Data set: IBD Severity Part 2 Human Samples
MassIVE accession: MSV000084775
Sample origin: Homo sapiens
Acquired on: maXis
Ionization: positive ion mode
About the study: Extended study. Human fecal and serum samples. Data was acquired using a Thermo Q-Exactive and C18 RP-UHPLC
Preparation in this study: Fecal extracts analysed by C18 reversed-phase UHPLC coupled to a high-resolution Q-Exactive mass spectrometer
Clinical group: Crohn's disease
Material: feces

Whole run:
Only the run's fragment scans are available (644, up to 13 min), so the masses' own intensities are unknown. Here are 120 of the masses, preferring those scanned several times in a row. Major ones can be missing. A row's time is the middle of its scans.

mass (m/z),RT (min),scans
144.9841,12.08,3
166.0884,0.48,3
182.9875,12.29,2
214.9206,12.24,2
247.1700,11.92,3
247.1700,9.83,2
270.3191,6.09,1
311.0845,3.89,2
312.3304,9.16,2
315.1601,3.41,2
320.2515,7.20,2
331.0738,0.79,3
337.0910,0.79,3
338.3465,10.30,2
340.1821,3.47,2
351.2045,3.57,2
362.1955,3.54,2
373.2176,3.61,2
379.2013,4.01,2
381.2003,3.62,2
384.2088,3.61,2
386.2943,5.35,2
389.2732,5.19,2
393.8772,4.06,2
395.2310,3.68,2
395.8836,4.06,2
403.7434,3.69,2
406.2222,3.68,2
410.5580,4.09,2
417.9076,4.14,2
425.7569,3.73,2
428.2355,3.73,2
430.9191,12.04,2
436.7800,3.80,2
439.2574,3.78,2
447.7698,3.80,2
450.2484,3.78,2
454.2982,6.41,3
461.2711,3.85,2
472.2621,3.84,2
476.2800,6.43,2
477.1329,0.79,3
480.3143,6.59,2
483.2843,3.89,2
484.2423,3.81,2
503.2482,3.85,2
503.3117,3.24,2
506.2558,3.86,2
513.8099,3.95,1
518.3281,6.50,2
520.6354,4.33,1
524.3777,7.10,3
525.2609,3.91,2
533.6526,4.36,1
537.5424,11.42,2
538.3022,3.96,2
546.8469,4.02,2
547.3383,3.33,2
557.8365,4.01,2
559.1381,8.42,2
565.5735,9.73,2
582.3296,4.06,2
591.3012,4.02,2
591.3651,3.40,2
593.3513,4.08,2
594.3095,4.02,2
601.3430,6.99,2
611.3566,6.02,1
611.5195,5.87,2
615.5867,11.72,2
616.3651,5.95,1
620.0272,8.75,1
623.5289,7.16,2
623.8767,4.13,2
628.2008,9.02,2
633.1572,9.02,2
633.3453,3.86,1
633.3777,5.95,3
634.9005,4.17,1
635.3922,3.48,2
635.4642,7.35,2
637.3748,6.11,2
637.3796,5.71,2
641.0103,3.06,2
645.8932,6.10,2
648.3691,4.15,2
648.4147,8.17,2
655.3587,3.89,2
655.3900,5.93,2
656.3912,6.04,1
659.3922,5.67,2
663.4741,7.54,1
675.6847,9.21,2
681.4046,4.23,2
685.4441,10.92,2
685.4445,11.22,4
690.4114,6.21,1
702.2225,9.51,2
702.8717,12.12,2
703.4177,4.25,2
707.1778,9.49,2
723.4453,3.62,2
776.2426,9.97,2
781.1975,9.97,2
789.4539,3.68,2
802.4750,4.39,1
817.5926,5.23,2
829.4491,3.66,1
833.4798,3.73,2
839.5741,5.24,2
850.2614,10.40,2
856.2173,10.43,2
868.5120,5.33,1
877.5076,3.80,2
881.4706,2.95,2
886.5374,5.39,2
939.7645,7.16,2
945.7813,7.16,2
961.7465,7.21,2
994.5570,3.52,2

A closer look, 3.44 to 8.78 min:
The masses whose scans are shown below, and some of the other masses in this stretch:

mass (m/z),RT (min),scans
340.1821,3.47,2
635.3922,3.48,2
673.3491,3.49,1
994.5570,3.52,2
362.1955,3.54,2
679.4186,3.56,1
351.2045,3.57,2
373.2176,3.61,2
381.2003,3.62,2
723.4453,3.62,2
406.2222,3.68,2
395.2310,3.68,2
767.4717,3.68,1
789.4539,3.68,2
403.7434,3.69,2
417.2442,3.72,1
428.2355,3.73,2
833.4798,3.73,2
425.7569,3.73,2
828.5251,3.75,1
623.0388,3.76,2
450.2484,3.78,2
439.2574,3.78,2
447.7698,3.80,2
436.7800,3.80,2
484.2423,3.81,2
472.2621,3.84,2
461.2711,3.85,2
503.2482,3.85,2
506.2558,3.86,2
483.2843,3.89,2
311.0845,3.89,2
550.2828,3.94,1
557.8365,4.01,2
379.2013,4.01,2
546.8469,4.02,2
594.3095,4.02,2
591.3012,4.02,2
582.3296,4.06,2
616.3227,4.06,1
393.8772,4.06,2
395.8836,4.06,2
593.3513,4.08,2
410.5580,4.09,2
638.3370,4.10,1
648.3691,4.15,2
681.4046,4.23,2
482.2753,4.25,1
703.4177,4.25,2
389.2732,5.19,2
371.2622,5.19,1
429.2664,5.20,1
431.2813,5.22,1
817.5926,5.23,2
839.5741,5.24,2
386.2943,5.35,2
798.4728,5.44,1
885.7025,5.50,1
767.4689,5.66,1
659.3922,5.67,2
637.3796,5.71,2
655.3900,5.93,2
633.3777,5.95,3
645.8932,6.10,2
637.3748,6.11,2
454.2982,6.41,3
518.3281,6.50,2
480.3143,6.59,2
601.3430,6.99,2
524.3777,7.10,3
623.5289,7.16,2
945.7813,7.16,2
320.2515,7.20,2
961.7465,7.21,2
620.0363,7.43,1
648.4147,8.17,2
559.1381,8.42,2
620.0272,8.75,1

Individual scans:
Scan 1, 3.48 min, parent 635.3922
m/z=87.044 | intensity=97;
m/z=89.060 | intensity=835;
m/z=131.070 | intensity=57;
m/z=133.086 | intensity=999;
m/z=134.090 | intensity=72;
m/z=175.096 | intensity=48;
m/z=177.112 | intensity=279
Likely HO-PEG14-OH, OCCOCCOCCOCCOCCOCCOCCOCCOCCOCCOCCOCCOCCOCCO (C28H58O15, [M+H]+). (p = 0.82). Class: Organooxygen compounds.
Chance of each structure for C28H58O15 [M+H]+: HO-PEG14-OH, OCCOCCOCCOCCOCCOCCOCCOCCOCCOCCOCCOCCOCCOCCO, p=0.82 | something else, p=0.18
Peaks: m/z 87.044 C4H7O2+ | m/z 89.060 C4H9O2+ | m/z 131.070 C6H11O3+ | m/z 175.096 C8H15O4+

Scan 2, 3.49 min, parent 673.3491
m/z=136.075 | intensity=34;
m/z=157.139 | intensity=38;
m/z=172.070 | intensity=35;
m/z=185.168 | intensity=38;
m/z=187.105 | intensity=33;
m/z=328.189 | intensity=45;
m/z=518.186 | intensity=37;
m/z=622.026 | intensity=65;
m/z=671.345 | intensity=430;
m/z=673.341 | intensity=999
Appears at about the same time as scan 1, and the two masses fit one molecule, C28H58O15, as [M+H]+ there and [M+K]+ here. So this ion is probably C28H58KO15+.

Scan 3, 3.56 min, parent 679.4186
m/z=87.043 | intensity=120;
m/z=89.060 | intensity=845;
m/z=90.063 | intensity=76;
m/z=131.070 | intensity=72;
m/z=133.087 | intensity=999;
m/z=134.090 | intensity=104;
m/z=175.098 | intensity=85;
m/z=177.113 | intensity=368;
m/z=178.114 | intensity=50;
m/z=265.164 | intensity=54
[M+H]+ of C30H62O16; best candidate, uncertain: HO-PEG15-OH, OCCOCCOCCOCCOCCOCCOCCOCCOCCOCCOCCOCCOCCOCCOCCO. (p = 0.60). Class: Organooxygen compounds. A better scan would help confirm this.
Chance of each structure for C30H62O16 [M+H]+: HO-PEG15-OH, OCCOCCOCCOCCOCCOCCOCCOCCOCCOCCOCCOCCOCCOCCOCCO, p=0.60 | something else, p=0.40
Peaks: m/z 87.043 C4H7O2+ | m/z 89.060 C4H9O2+ | m/z 131.070 C6H11O3+ | m/z 265.164 C12H25O6+

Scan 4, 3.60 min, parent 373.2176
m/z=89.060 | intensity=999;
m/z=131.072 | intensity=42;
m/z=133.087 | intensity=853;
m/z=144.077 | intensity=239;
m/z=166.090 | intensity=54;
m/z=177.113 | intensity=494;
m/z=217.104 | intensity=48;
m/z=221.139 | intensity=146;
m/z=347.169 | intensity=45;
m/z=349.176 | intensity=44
Likely magnesium adduct ion: MgC17H35NO4S+. (p = 0.54)

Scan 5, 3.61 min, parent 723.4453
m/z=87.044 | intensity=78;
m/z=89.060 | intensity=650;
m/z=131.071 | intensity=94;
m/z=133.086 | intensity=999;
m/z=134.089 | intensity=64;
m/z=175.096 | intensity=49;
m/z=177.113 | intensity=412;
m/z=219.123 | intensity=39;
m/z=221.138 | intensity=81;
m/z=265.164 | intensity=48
[M+H]+ of C32H66O17; best candidate, uncertain: HO-PEG16-OH, OCCOCCOCCOCCOCCOCCOCCOCCOCCOCCOCCOCCOCCOCCOCCOCCO. A better scan would help confirm this. (p = 0.57).
Chance of each structure for C32H66O17 [M+H]+: HO-PEG16-OH, OCCOCCOCCOCCOCCOCCOCCOCCOCCOCCOCCOCCOCCOCCOCCOCCO, p=0.57 | something else, p=0.43
Peaks: m/z 87.044 C4H7O2+ | m/z 89.060 C4H9O2+ | m/z 131.071 C6H11O3+ | m/z 175.096 C8H15O4+ | m/z 265.164 C12H25O6+

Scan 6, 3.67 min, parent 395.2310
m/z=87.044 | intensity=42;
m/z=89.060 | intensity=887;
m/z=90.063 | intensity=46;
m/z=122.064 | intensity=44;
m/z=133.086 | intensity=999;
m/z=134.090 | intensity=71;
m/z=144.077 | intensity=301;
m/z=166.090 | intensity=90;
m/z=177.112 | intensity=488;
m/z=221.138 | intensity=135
Likely magnesium adduct ion: MgC18H33N3O5+. (p = 0.52)

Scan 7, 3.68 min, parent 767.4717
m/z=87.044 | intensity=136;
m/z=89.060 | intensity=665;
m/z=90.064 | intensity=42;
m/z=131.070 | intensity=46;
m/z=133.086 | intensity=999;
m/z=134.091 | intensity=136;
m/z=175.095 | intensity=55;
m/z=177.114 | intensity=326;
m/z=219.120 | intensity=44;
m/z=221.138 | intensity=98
Likely HO-PEG17-OH, OCCOCCOCCOCCOCCOCCOCCOCCOCCOCCOCCOCCOCCOCCOCCOCCOCCO (C34H70O18, [M+H]+). (p = 0.77). Class: Organooxygen compounds.
Chance of each structure for C34H70O18 [M+H]+: HO-PEG17-OH, OCCOCCOCCOCCOCCOCCOCCOCCOCCOCCOCCOCCOCCOCCOCCOCCOCCO, p=0.77 | something else, p=0.23
Peaks: m/z 87.044 C4H7O2+ | m/z 89.060 C4H9O2+ | m/z 131.070 C6H11O3+ | m/z 175.095 C8H15O4+ | m/z 219.120 C10H19O5+

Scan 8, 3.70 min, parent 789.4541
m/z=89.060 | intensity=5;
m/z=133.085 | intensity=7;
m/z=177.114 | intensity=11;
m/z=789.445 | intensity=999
Elutes with scan 7, and together they fit one molecule, C34H70O18, as [M+H]+ there and [M+Na]+ here. So this ion is probably C34H70NaO18+.
Peaks: m/z 89.060 C4H9O2+ | m/z 789.445 precursor

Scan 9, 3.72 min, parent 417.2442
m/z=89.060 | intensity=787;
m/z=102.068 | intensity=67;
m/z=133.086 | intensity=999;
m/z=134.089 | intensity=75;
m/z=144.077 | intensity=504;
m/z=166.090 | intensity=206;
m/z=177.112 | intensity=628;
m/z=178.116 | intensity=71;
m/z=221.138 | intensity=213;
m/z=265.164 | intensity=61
Likely magnesium adduct ion: MgC13H37N4O9+. (p = 0.59)

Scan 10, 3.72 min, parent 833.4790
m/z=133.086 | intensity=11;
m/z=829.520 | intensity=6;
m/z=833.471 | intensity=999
[M+Na]+ of C36H74O19; best candidate, uncertain: OCCOCCOCCOCCOCCOCCOCCOCCOCCOCCOCCOCCOCCOCCOCCOCCOCCOCCO. (p = 0.60) Class: Organooxygen compounds. This ion alone may not settle the call.

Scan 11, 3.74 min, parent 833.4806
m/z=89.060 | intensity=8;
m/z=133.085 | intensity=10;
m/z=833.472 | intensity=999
[M+Na]+ of C36H74O19; best candidate, uncertain: OCCOCCOCCOCCOCCOCCOCCOCCOCCOCCOCCOCCOCCOCCOCCOCCOCCOCCO. This ion alone may not settle the call. (p = 0.56).
Peaks: m/z 89.060 C4H9O2+ | m/z 833.472 precursor

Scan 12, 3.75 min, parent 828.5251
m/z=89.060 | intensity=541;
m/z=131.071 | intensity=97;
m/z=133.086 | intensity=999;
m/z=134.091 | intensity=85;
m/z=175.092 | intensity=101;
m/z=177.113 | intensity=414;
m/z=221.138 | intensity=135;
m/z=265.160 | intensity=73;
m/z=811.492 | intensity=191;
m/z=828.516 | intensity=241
Comes out with scan 10, and the two masses fit one molecule, C36H74O19, as [M+Na]+ there and [M+NH4]+ here. [M+NH4]+ of C36H74O19; best candidate, uncertain: OCCOCCOCCOCCOCCOCCOCCOCCOCCOCCOCCOCCOCCOCCOCCOCCOCCOCCO. (p = 0.63). Class: Organooxygen compounds.
Chance of each structure for C36H74O19 [M+NH4]+: OCCOCCOCCOCCOCCOCCOCCOCCOCCOCCOCCOCCOCCOCCOCCOCCOCCOCCO, p=0.63 | something else, p=0.37
Peaks: m/z 89.060 C4H9O2+ | m/z 131.071 C6H11O3+ | m/z 265.160 C19H21O+ | m/z 811.492 C36H75O19+ (NH3 lost) | m/z 828.516 precursor

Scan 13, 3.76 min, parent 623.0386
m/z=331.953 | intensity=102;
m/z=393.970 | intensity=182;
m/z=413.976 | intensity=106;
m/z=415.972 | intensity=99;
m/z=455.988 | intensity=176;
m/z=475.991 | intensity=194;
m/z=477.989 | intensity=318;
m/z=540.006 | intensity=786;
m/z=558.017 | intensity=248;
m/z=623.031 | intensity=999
Reads as inorganic or metal-containing ion. A better scan would help confirm this. (p = 0.76)

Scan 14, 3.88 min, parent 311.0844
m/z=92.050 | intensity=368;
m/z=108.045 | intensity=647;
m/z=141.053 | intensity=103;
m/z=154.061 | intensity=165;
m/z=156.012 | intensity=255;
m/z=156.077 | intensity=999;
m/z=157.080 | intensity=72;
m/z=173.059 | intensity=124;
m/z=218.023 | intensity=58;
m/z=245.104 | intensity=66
Likely Sulfadimethoxine, COc1cc(NS(=O)(=O)c2ccc(N)cc2)nc(OC)n1 (C12H14N4O4S, [M+H]+). (p = 0.70). Class: Benzene and substituted derivatives. A better scan would help confirm this.
Chance of each structure for C12H14N4O4S [M+H]+: Sulfadimethoxine, COc1cc(NS(=O)(=O)c2ccc(N)cc2)nc(OC)n1, p=0.70 | Sulfadoxine, COc1ncnc(NS(=O)(=O)c2ccc(N)cc2)c1OC, p=0.07 | sulphamoprine, COc1cc(OC)nc(NS(=O)(=O)c2ccc(N)cc2)n1, p=0.05 | something else, p=0.18
Peaks: m/z 92.050 C6H6N+ | m/z 108.045 C6H6NO+ | m/z 141.053 C7H9O3+ | m/z 154.061 C6H8N3O2+ | m/z 156.012 C6H6NO2S+ | m/z 156.077 C6H10N3O2+ | m/z 218.023 C6H8N3O4S+ (C6H7N lost) | m/z 245.104 C12H13N4O2+ (H2O2S lost)

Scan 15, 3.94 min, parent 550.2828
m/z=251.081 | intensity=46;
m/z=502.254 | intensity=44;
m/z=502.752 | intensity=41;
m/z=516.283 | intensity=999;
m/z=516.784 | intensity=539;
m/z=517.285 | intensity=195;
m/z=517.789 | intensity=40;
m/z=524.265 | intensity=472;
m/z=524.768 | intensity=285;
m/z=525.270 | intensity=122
Best ion formula, uncertain: C27H45NNaO7S+. This ion alone may not settle the call. Some main peaks are unassigned, so the spectrum may be mixed.

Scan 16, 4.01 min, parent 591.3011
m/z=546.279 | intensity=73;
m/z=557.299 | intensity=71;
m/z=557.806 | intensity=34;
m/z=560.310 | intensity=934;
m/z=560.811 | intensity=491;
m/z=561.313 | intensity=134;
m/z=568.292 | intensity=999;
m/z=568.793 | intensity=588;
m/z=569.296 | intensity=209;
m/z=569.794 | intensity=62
Best ion formula, uncertain: C33H41N4O6+. The selected precursor is its M+2 isotope peak.

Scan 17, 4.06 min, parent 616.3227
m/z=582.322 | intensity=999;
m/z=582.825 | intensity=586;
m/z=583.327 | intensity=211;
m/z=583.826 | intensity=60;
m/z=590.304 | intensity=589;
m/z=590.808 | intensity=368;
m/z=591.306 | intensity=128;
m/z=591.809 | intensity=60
Best ion formula, uncertain: C33H44N4NaO6+. The selected precursor is its M+1 isotope peak.

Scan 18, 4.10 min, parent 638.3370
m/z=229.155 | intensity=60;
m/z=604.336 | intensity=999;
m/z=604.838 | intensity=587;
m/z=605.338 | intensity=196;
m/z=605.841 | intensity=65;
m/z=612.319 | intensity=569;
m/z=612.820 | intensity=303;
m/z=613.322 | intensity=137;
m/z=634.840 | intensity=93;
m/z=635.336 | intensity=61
Best ion formula, uncertain: C38H42F2N5O2+. This ion alone may not settle the call. Some main peaks are unassigned, so the spectrum may be mixed.

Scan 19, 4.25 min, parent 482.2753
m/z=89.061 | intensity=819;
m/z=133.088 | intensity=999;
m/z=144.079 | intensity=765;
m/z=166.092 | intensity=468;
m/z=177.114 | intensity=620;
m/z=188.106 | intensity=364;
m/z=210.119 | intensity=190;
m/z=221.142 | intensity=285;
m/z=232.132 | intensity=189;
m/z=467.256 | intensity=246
Likely formula C23H41NO8 ([M+Na]+, ion C23H41NNaO8+). This ion alone may not settle the call. (p = 0.85).
Peaks: m/z 89.061 C4H9O2+

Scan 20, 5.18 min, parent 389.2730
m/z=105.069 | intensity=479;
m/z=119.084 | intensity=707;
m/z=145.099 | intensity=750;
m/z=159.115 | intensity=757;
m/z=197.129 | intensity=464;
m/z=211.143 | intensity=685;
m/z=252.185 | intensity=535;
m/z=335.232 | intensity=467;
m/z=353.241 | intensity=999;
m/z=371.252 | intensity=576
Ion formula C24H37O4+; adduct and structure open. (p = 0.98). Class: Steroids and steroid derivatives. A better scan would help confirm this.
Peaks: m/z 105.069 C8H9+ | m/z 119.084 C9H11+ | m/z 145.099 C11H13+ | m/z 159.115 C12H15+ | m/z 335.232 C24H31O+ (3 H2O lost) | m/z 371.252 C24H35O3+ (H2O lost)

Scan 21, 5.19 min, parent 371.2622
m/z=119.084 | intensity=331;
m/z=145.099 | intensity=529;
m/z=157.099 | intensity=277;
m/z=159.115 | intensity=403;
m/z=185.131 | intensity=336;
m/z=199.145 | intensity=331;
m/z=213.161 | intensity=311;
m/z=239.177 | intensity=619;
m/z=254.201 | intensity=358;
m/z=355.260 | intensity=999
Likely formula C24H38O5 ([M+H-2H2O]+, ion C24H35O3+). (p = 0.90). Class: Steroids and steroid derivatives.
Peaks: m/z 119.084 C9H11+ | m/z 145.099 C11H13+ | m/z 157.099 C12H13+ | m/z 159.115 C12H15+ | m/z 185.131 C14H17+ | m/z 199.145 C15H19+ | m/z 213.161 C16H21+ | m/z 239.177 C18H23+

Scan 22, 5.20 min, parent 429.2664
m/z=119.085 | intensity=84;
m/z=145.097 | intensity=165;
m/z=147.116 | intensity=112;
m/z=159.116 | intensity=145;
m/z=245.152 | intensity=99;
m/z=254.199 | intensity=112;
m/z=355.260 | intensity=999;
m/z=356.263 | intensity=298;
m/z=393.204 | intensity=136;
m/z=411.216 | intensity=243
Best ion formula, uncertain: C24H38NaO5+. A better scan would help confirm this. (p = 0.75).
Peaks: m/z 119.085 C9H11+ | m/z 147.116 C11H15+ | m/z 159.116 C12H15+ | m/z 355.260 C22H36NaO2+ (C2H2O3 lost)

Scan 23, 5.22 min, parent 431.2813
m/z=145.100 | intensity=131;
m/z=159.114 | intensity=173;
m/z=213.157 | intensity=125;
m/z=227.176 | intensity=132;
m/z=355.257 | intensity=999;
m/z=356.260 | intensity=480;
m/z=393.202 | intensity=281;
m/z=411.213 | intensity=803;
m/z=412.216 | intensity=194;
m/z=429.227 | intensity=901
Best ion formula, uncertain: C24H40NaO5+. A better scan would help confirm this.

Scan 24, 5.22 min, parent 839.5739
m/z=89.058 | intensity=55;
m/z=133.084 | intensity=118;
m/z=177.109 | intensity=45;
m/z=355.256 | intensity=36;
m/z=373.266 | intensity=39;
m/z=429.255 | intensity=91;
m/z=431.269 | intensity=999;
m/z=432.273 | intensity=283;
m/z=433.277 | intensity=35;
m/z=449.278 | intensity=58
Ion formula C48H80NaO10+; adduct and structure open. A better scan would help confirm this. (p = 0.90)

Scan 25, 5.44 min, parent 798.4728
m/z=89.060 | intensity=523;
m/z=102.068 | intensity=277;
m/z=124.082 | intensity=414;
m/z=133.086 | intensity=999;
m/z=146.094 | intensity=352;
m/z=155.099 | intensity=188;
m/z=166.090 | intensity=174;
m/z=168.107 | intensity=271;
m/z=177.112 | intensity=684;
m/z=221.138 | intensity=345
Best ion formula, uncertain: C42H69O14+. The selected precursor is its M+1 isotope peak. (p = 0.54)

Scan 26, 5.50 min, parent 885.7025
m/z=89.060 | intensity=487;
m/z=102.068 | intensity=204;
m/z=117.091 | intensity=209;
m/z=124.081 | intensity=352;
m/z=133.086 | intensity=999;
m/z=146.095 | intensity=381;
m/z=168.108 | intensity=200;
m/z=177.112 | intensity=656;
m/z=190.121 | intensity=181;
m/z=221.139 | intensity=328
Best ion formula, uncertain: C51H97O11+. (p = 0.53).
Peaks: m/z 117.091 C6H13O2+

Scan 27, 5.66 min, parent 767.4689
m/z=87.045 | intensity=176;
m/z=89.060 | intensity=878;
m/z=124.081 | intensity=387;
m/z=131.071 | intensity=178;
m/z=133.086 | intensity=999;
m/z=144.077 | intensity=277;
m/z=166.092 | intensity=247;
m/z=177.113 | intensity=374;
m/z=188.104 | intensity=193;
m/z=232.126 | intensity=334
[M+H]+ of C34H70O18; best candidate, uncertain: HO-PEG17-OH, OCCOCCOCCOCCOCCOCCOCCOCCOCCOCCOCCOCCOCCOCCOCCOCCOCCO. (p = 0.55).
Chance of each structure for C34H70O18 [M+H]+: HO-PEG17-OH, OCCOCCOCCOCCOCCOCCOCCOCCOCCOCCOCCOCCOCCOCCOCCOCCOCCO, p=0.55 | something else, p=0.45
Peaks: m/z 87.045 C4H7O2+ | m/z 89.060 C4H9O2+ | m/z 131.071 C6H11O3+

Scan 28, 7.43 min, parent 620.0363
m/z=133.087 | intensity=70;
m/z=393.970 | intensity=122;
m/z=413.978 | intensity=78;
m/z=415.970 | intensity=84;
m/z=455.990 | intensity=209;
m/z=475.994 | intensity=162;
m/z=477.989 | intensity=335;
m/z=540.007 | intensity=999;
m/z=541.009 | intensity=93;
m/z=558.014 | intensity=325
Reads as inorganic or metal-containing ion. (p = 0.80)

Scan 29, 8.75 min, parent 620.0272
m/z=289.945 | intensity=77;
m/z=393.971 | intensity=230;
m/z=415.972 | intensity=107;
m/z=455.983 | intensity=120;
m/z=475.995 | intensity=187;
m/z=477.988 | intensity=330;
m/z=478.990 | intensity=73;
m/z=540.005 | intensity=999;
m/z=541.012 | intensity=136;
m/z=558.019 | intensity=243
Reads as inorganic or metal-containing ion. (p = 0.80)

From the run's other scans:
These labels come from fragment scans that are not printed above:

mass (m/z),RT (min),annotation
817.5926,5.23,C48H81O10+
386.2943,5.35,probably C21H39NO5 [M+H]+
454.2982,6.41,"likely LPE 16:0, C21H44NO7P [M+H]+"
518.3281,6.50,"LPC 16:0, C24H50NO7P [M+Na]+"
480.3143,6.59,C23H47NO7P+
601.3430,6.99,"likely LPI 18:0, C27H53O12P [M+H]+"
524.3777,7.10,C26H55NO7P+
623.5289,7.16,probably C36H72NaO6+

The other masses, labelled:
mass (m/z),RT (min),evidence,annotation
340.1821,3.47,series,"probably a PEG-type polymer or detergent, in a series 44.026 Da apart in neutral mass"
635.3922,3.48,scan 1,"likely HO-PEG14-OH, C28H58O15 [M+H]+, usually a lab contaminant"
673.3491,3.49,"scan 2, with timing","probably [M+K]+ of the molecule that gives 635.3922 (likely HO-PEG14-OH), usually a lab contaminant"
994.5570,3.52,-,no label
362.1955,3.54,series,"probably a PEG-type polymer or detergent, in a series 44.026 Da apart in neutral mass"
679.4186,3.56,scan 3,"tentatively HO-PEG15-OH, C30H62O16 [M+H]+, usually a lab contaminant"
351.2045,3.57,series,"probably a PEG-type polymer or detergent, in a series 44.026 Da apart in neutral mass"
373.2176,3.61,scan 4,"probably a magnesium adduct ion, in a PEG-type series, so probably a contaminant"
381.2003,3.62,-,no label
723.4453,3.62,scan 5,"tentatively HO-PEG16-OH, C32H66O17 [M+H]+, usually a lab contaminant"
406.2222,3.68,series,"probably a PEG-type polymer or detergent, in a series 44.026 Da apart in neutral mass"
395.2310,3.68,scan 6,"probably a magnesium adduct ion, in a PEG-type series, so probably a contaminant"
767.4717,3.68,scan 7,"likely HO-PEG17-OH, C34H70O18 [M+H]+, usually a lab contaminant"
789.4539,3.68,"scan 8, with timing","probably [M+Na]+ of the molecule that gives 767.4717 (likely HO-PEG17-OH), usually a lab contaminant"
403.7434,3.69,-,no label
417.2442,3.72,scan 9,"probably a magnesium adduct ion, in a PEG-type series, so probably a contaminant"
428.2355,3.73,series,"probably a PEG-type polymer or detergent, in a series 44.026 Da apart in neutral mass"
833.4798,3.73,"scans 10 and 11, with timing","probably [M+Na]+ of the molecule that gives 828.5251 (C36H74O19), usually a lab contaminant"
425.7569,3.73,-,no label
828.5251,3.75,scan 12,"tentatively OCCOCCOCCOCCOCCOCCOCCOCCOCCOCCOCCOCCOCCOCCOCCOCCOCCOCCO, C36H74O19 [M+NH4]+, usually a lab contaminant"
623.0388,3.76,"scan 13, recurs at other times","probably an inorganic or metal-containing ion (perhaps background, or a peak's tail)"
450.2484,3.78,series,"probably a PEG-type polymer or detergent, in a series 44.026 Da apart in neutral mass"
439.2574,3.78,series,"probably a PEG-type polymer or detergent, in a series 44.026 Da apart in neutral mass"
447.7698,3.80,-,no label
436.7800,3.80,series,"probably a PEG-type polymer or detergent, in a series 44.026 Da apart in neutral mass"
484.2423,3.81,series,"probably a PEG-type polymer or detergent, in a series 44.026 Da apart in neutral mass"
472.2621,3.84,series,"probably a PEG-type polymer or detergent, in a series 44.026 Da apart in neutral mass"
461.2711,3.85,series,"probably a PEG-type polymer or detergent, in a series 44.026 Da apart in neutral mass"
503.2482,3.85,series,"probably a PEG-type polymer or detergent, in a series 44.026 Da apart in neutral mass"
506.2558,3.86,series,"probably a PEG-type polymer or detergent, in a series 44.026 Da apart in neutral mass"
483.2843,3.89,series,"probably a PEG-type polymer or detergent, in a series 44.026 Da apart in neutral mass"
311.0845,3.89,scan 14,"likely Sulfadimethoxine, C12H14N4O4S [M+H]+, often an added standard"
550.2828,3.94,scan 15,"tentatively C27H45NNaO7S+ (the spectrum may be mixed), in a PEG-type series, so probably a contaminant"
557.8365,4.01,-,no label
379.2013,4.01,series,"probably a PEG-type polymer or detergent, in a series 44.026 Da apart in neutral mass"
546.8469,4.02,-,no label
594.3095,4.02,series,"probably a PEG-type polymer or detergent, in a series 44.026 Da apart in neutral mass"
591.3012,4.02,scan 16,"perhaps an isotope peak of C33H41N4O6+, in a PEG-type series, so probably a contaminant"
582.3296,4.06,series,"probably a PEG-type polymer or detergent, in a series 44.026 Da apart in neutral mass"
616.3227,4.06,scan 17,"perhaps an isotope peak of C33H44N4NaO6+, in a PEG-type series, so probably a contaminant"
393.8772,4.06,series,"probably a PEG-type polymer or detergent, in a series 44.026 Da apart in neutral mass"
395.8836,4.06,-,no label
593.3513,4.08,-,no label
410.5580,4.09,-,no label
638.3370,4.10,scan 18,tentatively C38H42F2N5O2+ (the spectrum may be mixed)
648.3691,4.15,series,"probably a PEG-type polymer or detergent, in a series 44.026 Da apart in neutral mass"
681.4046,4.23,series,"probably a PEG-type polymer or detergent, in a series 44.026 Da apart in neutral mass"
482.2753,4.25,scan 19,probably C23H41NO8 [M+Na]+
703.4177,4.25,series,"probably a PEG-type polymer or detergent, in a series 44.026 Da apart in neutral mass"
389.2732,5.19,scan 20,probably C24H37O4+
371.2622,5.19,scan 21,probably C24H38O5 [M+H-2H2O]+
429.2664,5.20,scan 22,tentatively C24H38NaO5+
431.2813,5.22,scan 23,tentatively C24H40NaO5+
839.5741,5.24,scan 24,probably C48H80NaO10+
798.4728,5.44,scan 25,perhaps an isotope peak of C42H69O14+
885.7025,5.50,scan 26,tentatively C51H97O11+
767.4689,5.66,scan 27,"tentatively HO-PEG17-OH, C34H70O18 [M+H]+, usually a lab contaminant"
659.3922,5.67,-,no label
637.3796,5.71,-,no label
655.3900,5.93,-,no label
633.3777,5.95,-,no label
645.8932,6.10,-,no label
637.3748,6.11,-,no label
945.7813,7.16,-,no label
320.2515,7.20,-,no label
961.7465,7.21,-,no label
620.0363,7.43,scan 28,probably an inorganic or metal-containing ion
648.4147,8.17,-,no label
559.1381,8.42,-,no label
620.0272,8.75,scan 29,probably an inorganic or metal-containing ion

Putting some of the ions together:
- At 3.48 min, 2 masses probably come from one molecule, likely HO-PEG14-OH (C28H58O15), usually a lab contaminant: 635.3922 [M+H]+ and 673.3491 [M+K]+.
- At 3.68 min, 2 masses probably come from one molecule, likely HO-PEG17-OH (C34H70O18), usually a lab contaminant: 767.4717 [M+H]+ and 789.4539 [M+Na]+.
- At 3.75 min, 2 masses probably come from one molecule, tentatively OCCOCCOCCOCCOCCOCCOCCOCCOCCOCCOCCOCCOCCOCCOCCOCCOCCOCCO (C36H74O19), usually a lab contaminant: 828.5251 [M+NH4]+ and 833.4798 [M+Na]+.